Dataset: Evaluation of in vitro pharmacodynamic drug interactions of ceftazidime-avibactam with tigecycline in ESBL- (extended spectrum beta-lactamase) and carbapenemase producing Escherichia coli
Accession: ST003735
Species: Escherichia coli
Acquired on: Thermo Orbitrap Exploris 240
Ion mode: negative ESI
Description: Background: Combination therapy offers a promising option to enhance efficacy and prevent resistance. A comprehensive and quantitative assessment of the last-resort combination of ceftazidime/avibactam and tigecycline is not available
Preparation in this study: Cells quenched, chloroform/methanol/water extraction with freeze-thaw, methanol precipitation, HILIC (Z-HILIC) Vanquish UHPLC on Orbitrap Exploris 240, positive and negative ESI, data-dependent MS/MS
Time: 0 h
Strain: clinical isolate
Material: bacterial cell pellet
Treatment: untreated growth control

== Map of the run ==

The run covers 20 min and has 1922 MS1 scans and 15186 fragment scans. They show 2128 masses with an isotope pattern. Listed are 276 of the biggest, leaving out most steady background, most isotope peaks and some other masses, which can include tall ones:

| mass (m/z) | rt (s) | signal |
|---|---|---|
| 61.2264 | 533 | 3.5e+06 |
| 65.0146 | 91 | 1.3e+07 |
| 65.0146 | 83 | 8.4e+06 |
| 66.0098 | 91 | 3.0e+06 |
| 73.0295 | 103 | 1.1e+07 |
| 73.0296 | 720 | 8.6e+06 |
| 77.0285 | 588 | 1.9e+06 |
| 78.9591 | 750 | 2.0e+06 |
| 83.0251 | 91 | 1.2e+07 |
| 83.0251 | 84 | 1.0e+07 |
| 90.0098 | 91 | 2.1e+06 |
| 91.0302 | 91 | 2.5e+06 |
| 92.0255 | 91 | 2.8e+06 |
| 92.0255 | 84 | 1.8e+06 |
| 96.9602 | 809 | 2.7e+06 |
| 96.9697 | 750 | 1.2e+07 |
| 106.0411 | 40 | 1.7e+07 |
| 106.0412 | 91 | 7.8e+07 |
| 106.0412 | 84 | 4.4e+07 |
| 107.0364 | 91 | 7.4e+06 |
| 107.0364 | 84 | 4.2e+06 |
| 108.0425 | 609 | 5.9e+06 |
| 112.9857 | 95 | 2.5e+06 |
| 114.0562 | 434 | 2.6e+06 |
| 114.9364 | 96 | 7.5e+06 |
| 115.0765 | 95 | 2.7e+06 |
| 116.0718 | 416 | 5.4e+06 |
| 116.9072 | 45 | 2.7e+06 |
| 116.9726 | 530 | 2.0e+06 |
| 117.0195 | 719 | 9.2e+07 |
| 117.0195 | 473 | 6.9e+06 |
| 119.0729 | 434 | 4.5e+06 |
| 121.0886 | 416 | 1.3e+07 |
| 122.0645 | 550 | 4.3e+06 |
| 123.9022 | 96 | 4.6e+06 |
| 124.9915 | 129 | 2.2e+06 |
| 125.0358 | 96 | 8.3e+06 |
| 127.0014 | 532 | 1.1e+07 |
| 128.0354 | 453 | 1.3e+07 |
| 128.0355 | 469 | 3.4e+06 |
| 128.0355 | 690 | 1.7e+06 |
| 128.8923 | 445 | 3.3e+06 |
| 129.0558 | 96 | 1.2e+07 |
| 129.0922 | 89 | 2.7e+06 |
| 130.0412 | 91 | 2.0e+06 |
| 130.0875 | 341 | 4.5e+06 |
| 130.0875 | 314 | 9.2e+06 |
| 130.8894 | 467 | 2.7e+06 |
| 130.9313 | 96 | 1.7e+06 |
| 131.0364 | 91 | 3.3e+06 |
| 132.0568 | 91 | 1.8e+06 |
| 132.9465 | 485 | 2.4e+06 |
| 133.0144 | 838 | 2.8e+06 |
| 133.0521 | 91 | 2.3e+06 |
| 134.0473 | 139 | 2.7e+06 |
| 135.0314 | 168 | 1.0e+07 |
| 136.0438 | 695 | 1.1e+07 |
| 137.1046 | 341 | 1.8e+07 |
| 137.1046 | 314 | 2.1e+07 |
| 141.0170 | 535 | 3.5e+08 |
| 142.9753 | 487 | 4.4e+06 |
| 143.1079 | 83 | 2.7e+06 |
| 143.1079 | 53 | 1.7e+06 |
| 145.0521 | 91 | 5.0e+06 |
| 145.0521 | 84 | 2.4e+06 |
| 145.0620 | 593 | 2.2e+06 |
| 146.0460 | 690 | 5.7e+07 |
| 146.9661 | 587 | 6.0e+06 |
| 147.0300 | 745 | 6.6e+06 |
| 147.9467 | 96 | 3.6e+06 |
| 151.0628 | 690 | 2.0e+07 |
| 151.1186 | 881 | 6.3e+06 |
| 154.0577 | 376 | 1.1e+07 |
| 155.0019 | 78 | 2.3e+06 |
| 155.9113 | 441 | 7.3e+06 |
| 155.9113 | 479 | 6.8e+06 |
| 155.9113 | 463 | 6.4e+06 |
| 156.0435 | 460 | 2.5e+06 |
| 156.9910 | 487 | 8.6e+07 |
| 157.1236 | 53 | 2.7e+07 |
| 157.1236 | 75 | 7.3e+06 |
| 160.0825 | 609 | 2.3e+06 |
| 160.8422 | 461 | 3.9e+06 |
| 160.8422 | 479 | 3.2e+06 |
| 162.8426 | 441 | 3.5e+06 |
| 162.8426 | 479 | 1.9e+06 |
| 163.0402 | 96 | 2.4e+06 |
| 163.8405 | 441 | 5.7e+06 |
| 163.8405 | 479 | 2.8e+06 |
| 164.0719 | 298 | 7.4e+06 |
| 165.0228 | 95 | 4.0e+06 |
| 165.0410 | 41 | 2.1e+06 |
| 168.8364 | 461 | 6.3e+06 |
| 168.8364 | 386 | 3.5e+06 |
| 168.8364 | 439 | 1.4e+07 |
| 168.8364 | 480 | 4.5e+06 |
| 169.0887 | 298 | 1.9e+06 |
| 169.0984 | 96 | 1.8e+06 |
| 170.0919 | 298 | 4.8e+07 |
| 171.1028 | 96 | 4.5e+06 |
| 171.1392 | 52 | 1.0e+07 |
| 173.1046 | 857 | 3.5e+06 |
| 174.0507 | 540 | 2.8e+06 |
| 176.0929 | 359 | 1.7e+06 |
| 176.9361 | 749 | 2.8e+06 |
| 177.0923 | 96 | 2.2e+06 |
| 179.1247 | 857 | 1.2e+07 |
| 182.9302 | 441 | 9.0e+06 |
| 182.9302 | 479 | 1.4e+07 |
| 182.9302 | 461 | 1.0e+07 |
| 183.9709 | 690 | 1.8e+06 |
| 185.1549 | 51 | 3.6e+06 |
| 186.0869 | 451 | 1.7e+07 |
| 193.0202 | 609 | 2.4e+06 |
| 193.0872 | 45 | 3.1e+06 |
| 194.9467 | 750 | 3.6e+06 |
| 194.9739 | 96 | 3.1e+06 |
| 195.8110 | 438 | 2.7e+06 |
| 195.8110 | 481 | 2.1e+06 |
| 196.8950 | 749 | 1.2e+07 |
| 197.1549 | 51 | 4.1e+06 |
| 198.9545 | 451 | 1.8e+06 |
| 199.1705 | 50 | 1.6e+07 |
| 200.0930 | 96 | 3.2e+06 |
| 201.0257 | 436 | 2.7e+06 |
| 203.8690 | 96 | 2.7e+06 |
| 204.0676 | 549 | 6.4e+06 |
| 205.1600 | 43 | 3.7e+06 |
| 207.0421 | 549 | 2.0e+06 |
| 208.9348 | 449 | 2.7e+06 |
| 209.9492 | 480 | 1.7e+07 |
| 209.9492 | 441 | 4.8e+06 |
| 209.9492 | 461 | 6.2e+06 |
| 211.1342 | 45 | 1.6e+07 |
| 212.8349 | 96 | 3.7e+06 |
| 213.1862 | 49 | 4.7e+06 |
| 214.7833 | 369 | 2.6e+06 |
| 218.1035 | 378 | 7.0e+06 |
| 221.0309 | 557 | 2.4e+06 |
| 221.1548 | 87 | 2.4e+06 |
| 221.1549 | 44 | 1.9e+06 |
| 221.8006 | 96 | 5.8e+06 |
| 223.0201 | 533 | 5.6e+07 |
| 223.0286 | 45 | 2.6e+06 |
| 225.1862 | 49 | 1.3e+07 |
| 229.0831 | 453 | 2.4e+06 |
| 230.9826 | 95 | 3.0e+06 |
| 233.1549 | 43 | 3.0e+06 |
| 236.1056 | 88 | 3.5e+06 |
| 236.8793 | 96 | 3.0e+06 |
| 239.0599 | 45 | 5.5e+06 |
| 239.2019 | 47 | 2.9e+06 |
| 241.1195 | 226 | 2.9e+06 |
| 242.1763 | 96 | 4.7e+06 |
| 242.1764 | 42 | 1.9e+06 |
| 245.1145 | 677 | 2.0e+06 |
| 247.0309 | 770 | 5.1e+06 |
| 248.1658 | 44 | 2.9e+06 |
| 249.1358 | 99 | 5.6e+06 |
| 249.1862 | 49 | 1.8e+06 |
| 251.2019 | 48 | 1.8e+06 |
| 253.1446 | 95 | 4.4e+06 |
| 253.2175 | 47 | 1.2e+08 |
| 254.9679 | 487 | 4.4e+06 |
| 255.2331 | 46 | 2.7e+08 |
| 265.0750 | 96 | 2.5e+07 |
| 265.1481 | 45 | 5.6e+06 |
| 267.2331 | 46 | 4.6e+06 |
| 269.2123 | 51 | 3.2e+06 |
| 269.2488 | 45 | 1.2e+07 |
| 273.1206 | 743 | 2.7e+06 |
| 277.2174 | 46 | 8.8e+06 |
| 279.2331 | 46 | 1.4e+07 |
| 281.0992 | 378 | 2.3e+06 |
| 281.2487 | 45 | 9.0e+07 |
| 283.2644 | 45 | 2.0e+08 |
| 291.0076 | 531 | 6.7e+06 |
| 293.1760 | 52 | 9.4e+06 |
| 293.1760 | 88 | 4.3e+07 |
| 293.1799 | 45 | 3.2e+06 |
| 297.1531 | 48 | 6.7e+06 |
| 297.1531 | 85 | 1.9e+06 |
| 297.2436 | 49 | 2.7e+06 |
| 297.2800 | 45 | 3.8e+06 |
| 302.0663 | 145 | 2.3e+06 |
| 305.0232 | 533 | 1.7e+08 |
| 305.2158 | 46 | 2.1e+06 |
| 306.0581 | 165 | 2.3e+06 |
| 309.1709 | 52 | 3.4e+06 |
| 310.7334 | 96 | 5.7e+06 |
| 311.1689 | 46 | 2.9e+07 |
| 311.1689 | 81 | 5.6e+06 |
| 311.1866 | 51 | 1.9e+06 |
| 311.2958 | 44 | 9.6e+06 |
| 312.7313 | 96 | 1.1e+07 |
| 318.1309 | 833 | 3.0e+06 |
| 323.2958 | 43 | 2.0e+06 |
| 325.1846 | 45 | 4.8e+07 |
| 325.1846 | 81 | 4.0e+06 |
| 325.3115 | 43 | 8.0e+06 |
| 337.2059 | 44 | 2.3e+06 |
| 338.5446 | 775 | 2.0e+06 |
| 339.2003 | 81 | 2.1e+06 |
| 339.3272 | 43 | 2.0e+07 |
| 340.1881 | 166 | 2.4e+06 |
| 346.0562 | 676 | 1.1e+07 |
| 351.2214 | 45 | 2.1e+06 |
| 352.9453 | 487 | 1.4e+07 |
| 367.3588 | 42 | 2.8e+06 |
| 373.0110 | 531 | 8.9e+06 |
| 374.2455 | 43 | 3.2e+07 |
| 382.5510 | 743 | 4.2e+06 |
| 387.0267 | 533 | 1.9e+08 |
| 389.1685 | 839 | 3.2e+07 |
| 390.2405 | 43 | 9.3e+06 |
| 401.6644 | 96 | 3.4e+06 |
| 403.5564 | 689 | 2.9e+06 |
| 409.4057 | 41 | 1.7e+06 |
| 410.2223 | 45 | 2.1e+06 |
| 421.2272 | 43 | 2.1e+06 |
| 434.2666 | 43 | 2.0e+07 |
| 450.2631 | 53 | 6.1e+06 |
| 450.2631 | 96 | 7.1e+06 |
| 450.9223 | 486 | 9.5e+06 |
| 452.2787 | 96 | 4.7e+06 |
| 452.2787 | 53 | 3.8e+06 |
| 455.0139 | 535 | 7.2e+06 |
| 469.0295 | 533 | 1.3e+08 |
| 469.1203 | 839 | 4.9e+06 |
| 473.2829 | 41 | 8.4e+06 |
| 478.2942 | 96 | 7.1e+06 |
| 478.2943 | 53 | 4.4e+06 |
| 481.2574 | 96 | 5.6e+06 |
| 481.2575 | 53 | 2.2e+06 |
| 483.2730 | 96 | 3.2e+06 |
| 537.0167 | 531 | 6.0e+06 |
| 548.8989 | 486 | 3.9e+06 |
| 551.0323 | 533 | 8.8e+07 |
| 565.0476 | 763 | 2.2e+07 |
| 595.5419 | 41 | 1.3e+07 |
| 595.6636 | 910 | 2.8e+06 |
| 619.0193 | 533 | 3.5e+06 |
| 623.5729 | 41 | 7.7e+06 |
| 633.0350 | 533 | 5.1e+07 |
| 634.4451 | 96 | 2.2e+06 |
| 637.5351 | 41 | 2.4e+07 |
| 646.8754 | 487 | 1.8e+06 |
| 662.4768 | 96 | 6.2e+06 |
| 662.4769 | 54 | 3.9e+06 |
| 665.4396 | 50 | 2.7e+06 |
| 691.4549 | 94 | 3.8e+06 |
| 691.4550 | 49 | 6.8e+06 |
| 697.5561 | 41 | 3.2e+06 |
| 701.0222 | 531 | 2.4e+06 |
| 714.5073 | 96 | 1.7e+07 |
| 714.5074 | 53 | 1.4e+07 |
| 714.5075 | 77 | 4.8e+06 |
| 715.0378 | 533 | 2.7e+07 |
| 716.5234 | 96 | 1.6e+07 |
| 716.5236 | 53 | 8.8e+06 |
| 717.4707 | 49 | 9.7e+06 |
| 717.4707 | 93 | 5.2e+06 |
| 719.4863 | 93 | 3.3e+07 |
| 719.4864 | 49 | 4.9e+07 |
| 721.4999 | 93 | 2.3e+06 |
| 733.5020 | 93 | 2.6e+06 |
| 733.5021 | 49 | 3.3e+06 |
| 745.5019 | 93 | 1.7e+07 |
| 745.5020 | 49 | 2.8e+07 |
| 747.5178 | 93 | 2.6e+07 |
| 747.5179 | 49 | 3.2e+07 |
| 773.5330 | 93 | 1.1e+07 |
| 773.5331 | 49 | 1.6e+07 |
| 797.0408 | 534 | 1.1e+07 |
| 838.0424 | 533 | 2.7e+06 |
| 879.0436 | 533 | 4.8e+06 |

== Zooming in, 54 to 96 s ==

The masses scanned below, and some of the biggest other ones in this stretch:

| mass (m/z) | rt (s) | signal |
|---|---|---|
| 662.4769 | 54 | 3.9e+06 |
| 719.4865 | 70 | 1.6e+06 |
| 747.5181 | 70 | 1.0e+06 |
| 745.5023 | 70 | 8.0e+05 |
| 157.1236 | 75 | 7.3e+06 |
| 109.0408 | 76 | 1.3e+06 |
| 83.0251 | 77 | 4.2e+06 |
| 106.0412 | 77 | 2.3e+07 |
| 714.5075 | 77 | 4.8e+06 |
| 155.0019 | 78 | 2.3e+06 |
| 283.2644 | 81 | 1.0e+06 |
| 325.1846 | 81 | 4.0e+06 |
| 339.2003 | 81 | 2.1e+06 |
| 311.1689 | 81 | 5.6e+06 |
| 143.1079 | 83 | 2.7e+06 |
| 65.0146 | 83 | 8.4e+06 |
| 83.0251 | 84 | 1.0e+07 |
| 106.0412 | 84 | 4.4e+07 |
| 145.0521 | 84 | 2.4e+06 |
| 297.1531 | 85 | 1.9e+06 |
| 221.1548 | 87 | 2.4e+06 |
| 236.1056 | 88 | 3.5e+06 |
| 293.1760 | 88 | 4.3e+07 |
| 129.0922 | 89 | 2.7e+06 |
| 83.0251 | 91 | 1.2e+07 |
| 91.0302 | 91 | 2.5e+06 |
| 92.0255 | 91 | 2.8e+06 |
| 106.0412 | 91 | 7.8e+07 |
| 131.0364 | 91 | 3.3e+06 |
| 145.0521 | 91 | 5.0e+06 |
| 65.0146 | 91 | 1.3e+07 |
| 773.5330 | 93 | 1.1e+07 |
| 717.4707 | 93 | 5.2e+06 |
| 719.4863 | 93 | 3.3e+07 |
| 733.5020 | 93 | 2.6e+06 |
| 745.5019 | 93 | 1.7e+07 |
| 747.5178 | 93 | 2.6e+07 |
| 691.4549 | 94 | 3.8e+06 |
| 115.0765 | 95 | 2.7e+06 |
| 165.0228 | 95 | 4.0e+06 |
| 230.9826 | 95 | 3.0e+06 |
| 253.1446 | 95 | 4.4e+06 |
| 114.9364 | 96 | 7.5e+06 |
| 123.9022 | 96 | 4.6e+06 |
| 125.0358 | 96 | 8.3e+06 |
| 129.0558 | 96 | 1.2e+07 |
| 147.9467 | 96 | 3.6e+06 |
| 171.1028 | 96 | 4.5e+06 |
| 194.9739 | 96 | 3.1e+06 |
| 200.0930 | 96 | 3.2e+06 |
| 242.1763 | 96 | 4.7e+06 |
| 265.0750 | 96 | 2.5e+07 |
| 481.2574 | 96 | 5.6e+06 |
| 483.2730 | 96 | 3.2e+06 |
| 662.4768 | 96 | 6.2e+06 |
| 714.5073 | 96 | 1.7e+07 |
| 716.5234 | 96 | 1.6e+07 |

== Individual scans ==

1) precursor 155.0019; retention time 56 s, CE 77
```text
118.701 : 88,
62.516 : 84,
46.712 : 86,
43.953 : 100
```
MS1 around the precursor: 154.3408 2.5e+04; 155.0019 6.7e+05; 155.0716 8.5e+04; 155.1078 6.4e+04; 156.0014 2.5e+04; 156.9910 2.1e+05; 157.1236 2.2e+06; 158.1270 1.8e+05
Tentative composition C3H7O5S-. This scan alone may not settle the call. Much of the strong signal is not assigned to this ion.

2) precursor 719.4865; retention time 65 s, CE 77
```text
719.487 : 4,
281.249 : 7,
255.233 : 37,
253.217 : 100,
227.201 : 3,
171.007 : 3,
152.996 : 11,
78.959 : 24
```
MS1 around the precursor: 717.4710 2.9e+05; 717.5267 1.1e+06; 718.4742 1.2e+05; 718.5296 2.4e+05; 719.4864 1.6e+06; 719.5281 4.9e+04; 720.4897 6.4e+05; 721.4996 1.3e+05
phosphatidylglycerol (or its isomer BMP); PG 16:0_16:1; C38H73O10P; [M-H]-. Double-bond positions are not determined.
Peak assignments: 78.959 O3P-; 152.996 C3H6O5P-; 253.217 C16H29O2-; 255.233 C16H31O2-; 281.249 C18H33O2-; 719.487 C38H72O10P- (precursor)

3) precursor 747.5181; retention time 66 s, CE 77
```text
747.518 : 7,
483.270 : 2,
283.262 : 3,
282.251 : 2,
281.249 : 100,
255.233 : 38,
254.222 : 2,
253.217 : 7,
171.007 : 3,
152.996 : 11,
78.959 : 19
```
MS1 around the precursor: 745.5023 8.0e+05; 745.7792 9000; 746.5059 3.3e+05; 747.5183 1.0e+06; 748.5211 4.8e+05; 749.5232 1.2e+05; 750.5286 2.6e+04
Fragments are those of a phosphatidylglycerol (or its isomer BMP). Mass fits PG 16:0_18:1, C40H77O10P, as [M-H]-. Double-bond positions are not determined.
Peak assignments: 78.959 O3P-; 152.996 C3H6O5P-; 253.217 C16H29O2-; 255.233 C16H31O2-; 281.249 C18H33O2-; 747.518 C40H76O10P- (precursor)

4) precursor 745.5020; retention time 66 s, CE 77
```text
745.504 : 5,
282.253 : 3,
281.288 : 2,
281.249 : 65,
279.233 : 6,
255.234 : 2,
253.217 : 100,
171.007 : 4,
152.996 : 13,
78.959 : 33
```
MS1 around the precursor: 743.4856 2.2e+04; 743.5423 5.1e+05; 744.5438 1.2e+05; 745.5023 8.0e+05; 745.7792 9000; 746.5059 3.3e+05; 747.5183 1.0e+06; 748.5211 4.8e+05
PG 16:1_18:1, C40H75O10P, [M-H]-; phosphatidylglycerol (or its isomer BMP) by its class-specific fragments. Chain lengths come from the fragments; sn-positions and double-bond positions are open.
Peak assignments: 78.959 O3P-; 152.996 C3H6O5P-; 171.007 C3H8O6P-; 253.217 C16H29O2-; 279.233 C18H31O2-; 281.249 C18H33O2-; 745.504 C40H74O10P- (precursor)

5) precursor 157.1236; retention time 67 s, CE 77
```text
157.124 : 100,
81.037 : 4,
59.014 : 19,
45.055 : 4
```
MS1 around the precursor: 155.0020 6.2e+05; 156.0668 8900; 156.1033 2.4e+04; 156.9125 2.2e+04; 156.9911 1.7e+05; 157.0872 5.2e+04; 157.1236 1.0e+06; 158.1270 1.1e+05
Ion C9H17O2-, likely [M-H]- of C9H18O2; structure open. (p = 0.98).
Peak assignments: 59.014 C2H3O2- loss of C7H14; 157.124 C9H17O2- (precursor)
Ranked candidates for C9H18O2 [M-H]-: 0.08 Heptyl acetate, CCCCCCCOC(C)=O; 0.08 3,5,5-trimethyl-hexanoic acid, CC(CC(=O)O)CC(C)(C)C; 0.04 3,3,5-trimethylhexanoic acid, CC(C)CC(C)(C)CC(=O)O; 0.03 3-ethylheptanoic acid, CCCCC(CC)CC(=O)O; 0.03 4-Methyl-octanoic Acid, CCCCC(C)CCC(=O)O; 0.74 something else

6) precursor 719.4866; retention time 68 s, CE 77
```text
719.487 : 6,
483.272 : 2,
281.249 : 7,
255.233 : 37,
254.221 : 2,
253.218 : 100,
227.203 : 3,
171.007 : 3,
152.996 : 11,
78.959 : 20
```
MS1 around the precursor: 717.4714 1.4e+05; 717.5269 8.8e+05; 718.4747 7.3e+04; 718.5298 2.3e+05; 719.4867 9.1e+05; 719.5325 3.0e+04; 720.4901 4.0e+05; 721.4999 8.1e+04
Level 3: PG 16:0_16:1 | C38H73O10P | [M-H]-.
Peak assignments: 78.959 O3P-; 152.996 C3H6O5P-; 253.218 C16H29O2-; 255.233 C16H31O2-; 281.249 C18H33O2-; 719.487 C38H72O10P- (precursor)

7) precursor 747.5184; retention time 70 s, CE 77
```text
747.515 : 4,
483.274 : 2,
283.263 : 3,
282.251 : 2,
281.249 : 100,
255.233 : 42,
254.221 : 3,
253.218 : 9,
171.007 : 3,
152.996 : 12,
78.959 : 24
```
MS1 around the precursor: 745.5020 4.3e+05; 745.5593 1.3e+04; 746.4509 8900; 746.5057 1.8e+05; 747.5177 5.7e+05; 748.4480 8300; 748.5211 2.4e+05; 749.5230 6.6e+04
Fragments are those of a phosphatidylglycerol (or its isomer BMP). Mass fits PG 16:0_18:1, C40H77O10P, as [M-H]-.
Peak assignments: 78.959 O3P-; 152.996 C3H6O5P-; 253.218 C16H29O2-; 255.233 C16H31O2-; 281.249 C18H33O2-; 747.515 C40H76O10P- (precursor)

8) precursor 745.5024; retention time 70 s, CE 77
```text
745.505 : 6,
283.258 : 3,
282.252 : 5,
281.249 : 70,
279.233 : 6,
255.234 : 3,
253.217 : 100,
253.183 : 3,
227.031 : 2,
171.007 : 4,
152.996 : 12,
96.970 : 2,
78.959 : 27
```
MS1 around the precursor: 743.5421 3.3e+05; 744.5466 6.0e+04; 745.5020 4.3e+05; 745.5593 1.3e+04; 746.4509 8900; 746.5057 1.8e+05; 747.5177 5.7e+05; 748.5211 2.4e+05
[M-H]- of PG 16:1_18:1, C40H75O10P (rule-based lipid annotation). Double-bond positions are not determined.
Peak assignments: 78.959 O3P-; 152.996 C3H6O5P-; 253.217 C16H29O2-; 279.233 C18H31O2-; 281.249 C18H33O2-; 745.505 C40H74O10P- (precursor)

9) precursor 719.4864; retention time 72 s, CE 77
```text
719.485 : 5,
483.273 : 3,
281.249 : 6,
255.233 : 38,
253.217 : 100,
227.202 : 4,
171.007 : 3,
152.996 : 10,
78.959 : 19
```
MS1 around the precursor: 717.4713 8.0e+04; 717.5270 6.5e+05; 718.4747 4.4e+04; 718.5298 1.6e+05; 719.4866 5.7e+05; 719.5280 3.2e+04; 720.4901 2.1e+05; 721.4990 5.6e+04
Lipid: PG 16:0_16:1 (C38H73O10P, [M-H]-).
Peak assignments: 78.959 O3P-; 152.996 C3H6O5P-; 253.217 C16H29O2-; 255.233 C16H31O2-; 281.249 C18H33O2-; 719.485 C38H72O10P- (precursor)

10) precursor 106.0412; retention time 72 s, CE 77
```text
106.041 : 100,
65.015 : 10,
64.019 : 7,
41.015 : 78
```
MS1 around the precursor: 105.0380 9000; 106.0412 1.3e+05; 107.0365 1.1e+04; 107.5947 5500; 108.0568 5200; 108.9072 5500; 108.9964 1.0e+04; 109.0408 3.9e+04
Ion C5H4N3-, likely [M-H]- of C5H5N3; structure open. (p = 0.90).
Peak assignments: 64.019 C4H2N- loss of CH2N2; 65.015 C3HN2- loss of C2H3N; 106.041 C5H4N3- (precursor)
Ranked candidates for C5H5N3 [M-H]-: 0.11 5-ethynyl-1H-imidazol-2-amine, C#Cc1cnc(N)[nH]1; 0.04 CC(CC#N)=NC#N (in silico); 0.85 something else

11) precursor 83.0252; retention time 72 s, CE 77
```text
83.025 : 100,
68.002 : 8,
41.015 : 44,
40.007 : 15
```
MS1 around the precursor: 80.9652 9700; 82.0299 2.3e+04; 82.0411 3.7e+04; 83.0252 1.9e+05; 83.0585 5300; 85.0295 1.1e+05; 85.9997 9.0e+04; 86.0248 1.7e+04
Ion C3H3N2O-, likely [M-H]- of C3H4N2O; structure open. (p = 0.99).
Peak assignments: 68.002 C2N2O-•; 83.025 C3H3N2O- (precursor)
Ranked candidates for C3H4N2O [M-H]-: 0.43 N-cyanoacetamide, CC(=O)NC#N; 0.57 something else

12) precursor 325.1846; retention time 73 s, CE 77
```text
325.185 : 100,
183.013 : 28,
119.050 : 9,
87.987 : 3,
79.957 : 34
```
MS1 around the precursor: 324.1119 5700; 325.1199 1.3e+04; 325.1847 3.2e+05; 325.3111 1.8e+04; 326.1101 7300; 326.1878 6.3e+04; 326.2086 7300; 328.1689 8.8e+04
Ion C18H29O3S-, likely [M-H]- of C18H30O3S; structure open. (p = 0.98).
Peak assignments: 119.050 C8H7O-; 183.013 C8H7O3S- loss of C10H22; 325.185 C18H29O3S- (precursor)
Ranked candidates for C18H30O3S [M-H]-: 0.14 4-dodecan-3-ylbenzenesulfonic acid, CCCCCCCCCC(CC)c1ccc(S(=O)(=O)O)cc1; 0.05 2-dodecan-3-ylbenzenesulfonic acid, CCCCCCCCCC(CC)c1ccccc1S(=O)(=O)O; 0.05 4-dodecan-2-ylbenzenesulfonic acid, CCCCCCCCCCC(C)c1ccc(S(=O)(=O)O)cc1; 0.76 something else

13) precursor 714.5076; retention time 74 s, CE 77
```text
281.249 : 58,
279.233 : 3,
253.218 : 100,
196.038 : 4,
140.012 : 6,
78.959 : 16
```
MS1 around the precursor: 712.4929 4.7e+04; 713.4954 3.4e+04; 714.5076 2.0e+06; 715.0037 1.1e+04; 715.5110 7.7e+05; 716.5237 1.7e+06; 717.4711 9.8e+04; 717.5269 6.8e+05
Level 3: PE 16:1_18:1 | C39H74NO8P | [M-H]-.
Peak assignments: 78.959 O3P-; 140.012 C2H7NO4P-; 196.038 C5H11NO5P-; 253.218 C16H29O2-; 281.249 C18H33O2-

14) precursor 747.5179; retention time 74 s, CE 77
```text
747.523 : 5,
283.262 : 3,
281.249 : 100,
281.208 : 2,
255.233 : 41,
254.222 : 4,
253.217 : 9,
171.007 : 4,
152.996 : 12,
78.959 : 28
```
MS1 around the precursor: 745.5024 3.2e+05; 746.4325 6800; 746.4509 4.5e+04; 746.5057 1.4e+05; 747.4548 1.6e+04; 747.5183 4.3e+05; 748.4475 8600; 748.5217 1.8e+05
Fragments are those of a phosphatidylglycerol (or its isomer BMP). Mass fits PG 16:0_18:1, C40H77O10P, as [M-H]-. Chain lengths come from the fragments; sn-positions and double-bond positions are open.
Peak assignments: 78.959 O3P-; 152.996 C3H6O5P-; 171.007 C3H8O6P-; 253.217 C16H29O2-; 255.233 C16H31O2-; 281.249 C18H33O2-; 747.523 C40H76O10P- (precursor)

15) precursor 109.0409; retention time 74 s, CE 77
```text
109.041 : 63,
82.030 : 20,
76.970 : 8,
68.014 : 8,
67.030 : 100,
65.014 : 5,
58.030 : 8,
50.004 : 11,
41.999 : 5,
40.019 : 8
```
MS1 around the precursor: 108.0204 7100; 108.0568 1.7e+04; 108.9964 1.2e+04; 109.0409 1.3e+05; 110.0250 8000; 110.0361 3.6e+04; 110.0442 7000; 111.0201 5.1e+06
Ion C5H5N2O-, likely [M-H]- of C5H6N2O; structure open. (p = 0.99).
Peak assignments: 40.019 C2H2N- loss of C3H3NO; 41.999 CNO- loss of C4H5N; 50.004 C3N- loss of C2H5NO; 65.014 C3HN2- loss of C2H4O; 67.030 C3H3N2- loss of C2H2O; 68.014 C3H2NO- loss of C2H3N; 82.030 C4H4NO- loss of HCN; 109.041 C5H5N2O- (precursor)
Ranked candidates for C5H6N2O [M-H]-: 0.31 N-[(Z)-2-cyanoethenyl]acetamide, CC(=O)NC=CC#N; 0.08 N-(1-cyanoethenyl)acetamide, C=C(C#N)NC(C)=O; 0.61 something else

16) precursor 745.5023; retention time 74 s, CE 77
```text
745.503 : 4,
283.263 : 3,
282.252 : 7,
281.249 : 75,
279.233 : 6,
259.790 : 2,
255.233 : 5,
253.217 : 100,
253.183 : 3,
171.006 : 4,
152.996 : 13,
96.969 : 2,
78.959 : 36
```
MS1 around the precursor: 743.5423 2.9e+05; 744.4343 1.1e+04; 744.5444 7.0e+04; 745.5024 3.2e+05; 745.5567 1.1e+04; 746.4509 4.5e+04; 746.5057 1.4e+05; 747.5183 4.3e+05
PG 16:1_18:1, C40H75O10P, [M-H]-; phosphatidylglycerol (or its isomer BMP) by its class-specific fragments. Chain lengths come from the fragments; sn-positions and double-bond positions are open.
Peak assignments: 78.959 O3P-; 152.996 C3H6O5P-; 253.217 C16H29O2-; 255.233 C16H31O2-; 279.233 C18H31O2-; 281.249 C18H33O2-; 745.503 C40H74O10P- (precursor)

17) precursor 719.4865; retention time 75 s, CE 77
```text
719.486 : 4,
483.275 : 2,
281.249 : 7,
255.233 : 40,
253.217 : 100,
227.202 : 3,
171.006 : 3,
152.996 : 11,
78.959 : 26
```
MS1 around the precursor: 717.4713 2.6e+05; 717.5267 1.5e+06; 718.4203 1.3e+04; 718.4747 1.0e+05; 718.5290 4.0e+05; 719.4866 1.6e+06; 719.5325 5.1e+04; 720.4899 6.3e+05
Fragments are those of a phosphatidylglycerol (or its isomer BMP). Mass fits PG 16:0_16:1, C38H73O10P, as [M-H]-. Chain lengths come from the fragments; sn-positions and double-bond positions are open.
Peak assignments: 78.959 O3P-; 152.996 C3H6O5P-; 253.217 C16H29O2-; 255.233 C16H31O2-; 281.249 C18H33O2-; 719.486 C38H72O10P- (precursor)

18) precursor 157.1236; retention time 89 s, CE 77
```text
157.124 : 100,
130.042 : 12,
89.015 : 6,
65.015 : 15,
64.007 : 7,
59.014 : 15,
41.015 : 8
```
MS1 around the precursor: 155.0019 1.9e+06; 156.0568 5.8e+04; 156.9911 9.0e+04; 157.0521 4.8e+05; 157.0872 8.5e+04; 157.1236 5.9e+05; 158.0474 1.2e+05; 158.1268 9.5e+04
Ion C9H17O2-, likely [M-H]- of C9H18O2; structure open. The spectrum may be mixed.

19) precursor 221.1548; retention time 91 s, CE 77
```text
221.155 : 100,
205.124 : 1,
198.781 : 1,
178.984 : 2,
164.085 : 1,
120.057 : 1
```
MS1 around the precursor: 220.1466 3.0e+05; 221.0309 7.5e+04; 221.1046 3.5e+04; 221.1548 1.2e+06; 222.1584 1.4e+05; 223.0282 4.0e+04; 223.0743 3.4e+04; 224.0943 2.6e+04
Ion formula C14H21O2-; adduct and structure open. May be an in-source fragment.

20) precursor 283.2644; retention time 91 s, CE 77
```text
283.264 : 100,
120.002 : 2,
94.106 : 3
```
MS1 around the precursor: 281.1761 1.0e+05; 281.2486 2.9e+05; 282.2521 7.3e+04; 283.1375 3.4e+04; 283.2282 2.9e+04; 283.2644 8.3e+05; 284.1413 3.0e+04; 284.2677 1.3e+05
Ion formula C18H35O2-; adduct and structure open. This scan alone may not settle the call.

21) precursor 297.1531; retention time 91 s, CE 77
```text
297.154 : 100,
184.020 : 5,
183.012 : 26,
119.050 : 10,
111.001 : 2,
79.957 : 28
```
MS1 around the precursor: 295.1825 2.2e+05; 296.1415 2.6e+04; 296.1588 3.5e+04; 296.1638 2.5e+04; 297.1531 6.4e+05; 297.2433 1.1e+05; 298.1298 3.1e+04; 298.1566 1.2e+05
[M-H]- of C16H26O3S; a weak lead is 4-decan-3-ylbenzenesulfonic acid, CCCCCCCC(CC)c1ccc(S(=O)(=O)O)cc1 or something close to it. (p = 0.51).
Peak assignments: 119.050 C8H7O- loss of C8H18O2S; 183.012 C8H7O3S- loss of C8H18; 184.020 C8H8O3S-•; 297.154 C16H25O3S- (precursor)
Ranked candidates for C16H26O3S [M-H]-: 0.26 4-decan-3-ylbenzenesulfonic acid, CCCCCCCC(CC)c1ccc(S(=O)(=O)O)cc1; 0.13 4-decan-5-ylbenzenesulfonic acid, CCCCCC(CCCC)c1ccc(S(=O)(=O)O)cc1; 0.10 C10-LAS, CCCCCCC(CCC)c1ccc(S(=O)(=O)O)cc1; 0.09 4-decan-2-ylbenzenesulfonic acid, CCCCCCCCC(C)c1ccc(S(=O)(=O)O)cc1; 0.42 something else

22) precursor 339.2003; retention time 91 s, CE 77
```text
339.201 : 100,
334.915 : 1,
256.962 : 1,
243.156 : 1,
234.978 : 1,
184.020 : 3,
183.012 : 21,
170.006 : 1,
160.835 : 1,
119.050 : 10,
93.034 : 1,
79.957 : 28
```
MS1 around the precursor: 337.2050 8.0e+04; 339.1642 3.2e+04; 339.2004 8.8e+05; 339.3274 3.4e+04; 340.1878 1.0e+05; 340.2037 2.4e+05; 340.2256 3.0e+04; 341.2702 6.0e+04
Reads as calcium adduct ion (CaC13H35N2O3S-). (p = 0.50)

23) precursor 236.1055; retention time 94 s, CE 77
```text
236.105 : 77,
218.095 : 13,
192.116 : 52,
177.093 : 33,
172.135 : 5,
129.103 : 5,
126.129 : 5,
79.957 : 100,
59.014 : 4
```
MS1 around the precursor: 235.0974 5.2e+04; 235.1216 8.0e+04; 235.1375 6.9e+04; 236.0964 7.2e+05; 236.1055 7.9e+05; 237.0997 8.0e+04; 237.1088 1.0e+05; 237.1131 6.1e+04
Mass differences fit H2O to 218.095, CO2 to 192.116.

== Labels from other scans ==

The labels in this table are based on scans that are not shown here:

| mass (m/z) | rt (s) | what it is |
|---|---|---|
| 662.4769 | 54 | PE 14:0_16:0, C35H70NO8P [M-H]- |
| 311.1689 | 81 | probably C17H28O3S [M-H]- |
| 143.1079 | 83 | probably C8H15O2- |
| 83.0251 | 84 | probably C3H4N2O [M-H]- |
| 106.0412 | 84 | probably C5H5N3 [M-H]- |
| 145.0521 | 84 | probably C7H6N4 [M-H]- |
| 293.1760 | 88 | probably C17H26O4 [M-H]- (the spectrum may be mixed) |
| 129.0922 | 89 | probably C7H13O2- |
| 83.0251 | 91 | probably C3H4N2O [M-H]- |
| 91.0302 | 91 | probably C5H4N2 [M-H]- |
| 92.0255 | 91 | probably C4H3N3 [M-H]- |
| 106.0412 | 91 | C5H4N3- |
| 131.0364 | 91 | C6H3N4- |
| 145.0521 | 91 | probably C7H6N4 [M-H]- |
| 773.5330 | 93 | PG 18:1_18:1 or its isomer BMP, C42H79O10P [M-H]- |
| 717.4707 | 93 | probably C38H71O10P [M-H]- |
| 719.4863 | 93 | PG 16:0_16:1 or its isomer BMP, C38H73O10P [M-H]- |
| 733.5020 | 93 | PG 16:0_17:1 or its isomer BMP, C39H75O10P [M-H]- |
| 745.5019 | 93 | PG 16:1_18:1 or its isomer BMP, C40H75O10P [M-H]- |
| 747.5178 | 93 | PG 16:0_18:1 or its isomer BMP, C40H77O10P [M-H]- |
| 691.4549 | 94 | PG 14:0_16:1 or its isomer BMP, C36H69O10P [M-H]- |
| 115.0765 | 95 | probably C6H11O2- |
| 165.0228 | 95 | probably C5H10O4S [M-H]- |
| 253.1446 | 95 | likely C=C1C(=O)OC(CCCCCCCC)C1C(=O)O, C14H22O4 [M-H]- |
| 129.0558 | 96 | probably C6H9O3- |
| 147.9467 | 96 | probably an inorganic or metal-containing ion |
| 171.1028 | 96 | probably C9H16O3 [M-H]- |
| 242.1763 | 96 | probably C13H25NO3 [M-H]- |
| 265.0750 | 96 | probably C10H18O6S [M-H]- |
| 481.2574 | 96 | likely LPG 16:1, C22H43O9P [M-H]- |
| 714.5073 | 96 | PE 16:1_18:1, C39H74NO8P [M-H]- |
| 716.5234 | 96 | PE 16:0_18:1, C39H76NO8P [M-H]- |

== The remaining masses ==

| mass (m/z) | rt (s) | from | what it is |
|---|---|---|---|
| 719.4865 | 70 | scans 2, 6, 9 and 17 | PG 16:0_16:1 or its isomer BMP, C38H73O10P [M-H]- |
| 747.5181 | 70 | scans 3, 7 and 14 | PG 16:0_18:1 or its isomer BMP, C40H77O10P [M-H]- |
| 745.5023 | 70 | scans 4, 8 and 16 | PG 16:1_18:1 or its isomer BMP, C40H75O10P [M-H]- |
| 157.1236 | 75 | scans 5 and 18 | probably C9H18O2 [M-H]- |
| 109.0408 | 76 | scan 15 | probably C5H6N2O [M-H]- |
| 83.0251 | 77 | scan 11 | probably C3H4N2O [M-H]- |
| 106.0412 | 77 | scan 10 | probably C5H5N3 [M-H]- |
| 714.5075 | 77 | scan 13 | PE 16:1_18:1, C39H74NO8P [M-H]- |
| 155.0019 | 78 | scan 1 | tentatively C3H7O5S- (the spectrum may be mixed) |
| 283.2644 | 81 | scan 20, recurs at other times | probably C18H35O2- (perhaps background, or a peak's tail) |
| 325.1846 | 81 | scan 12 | probably C18H30O3S [M-H]- |
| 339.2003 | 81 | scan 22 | probably a calcium adduct ion |
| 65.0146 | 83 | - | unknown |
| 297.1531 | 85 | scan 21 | tentatively 4-decan-3-ylbenzenesulfonic acid or an isomer, C16H26O3S [M-H]-, usually a lab contaminant |
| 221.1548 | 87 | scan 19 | probably C14H21O2- |
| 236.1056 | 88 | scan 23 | unknown |
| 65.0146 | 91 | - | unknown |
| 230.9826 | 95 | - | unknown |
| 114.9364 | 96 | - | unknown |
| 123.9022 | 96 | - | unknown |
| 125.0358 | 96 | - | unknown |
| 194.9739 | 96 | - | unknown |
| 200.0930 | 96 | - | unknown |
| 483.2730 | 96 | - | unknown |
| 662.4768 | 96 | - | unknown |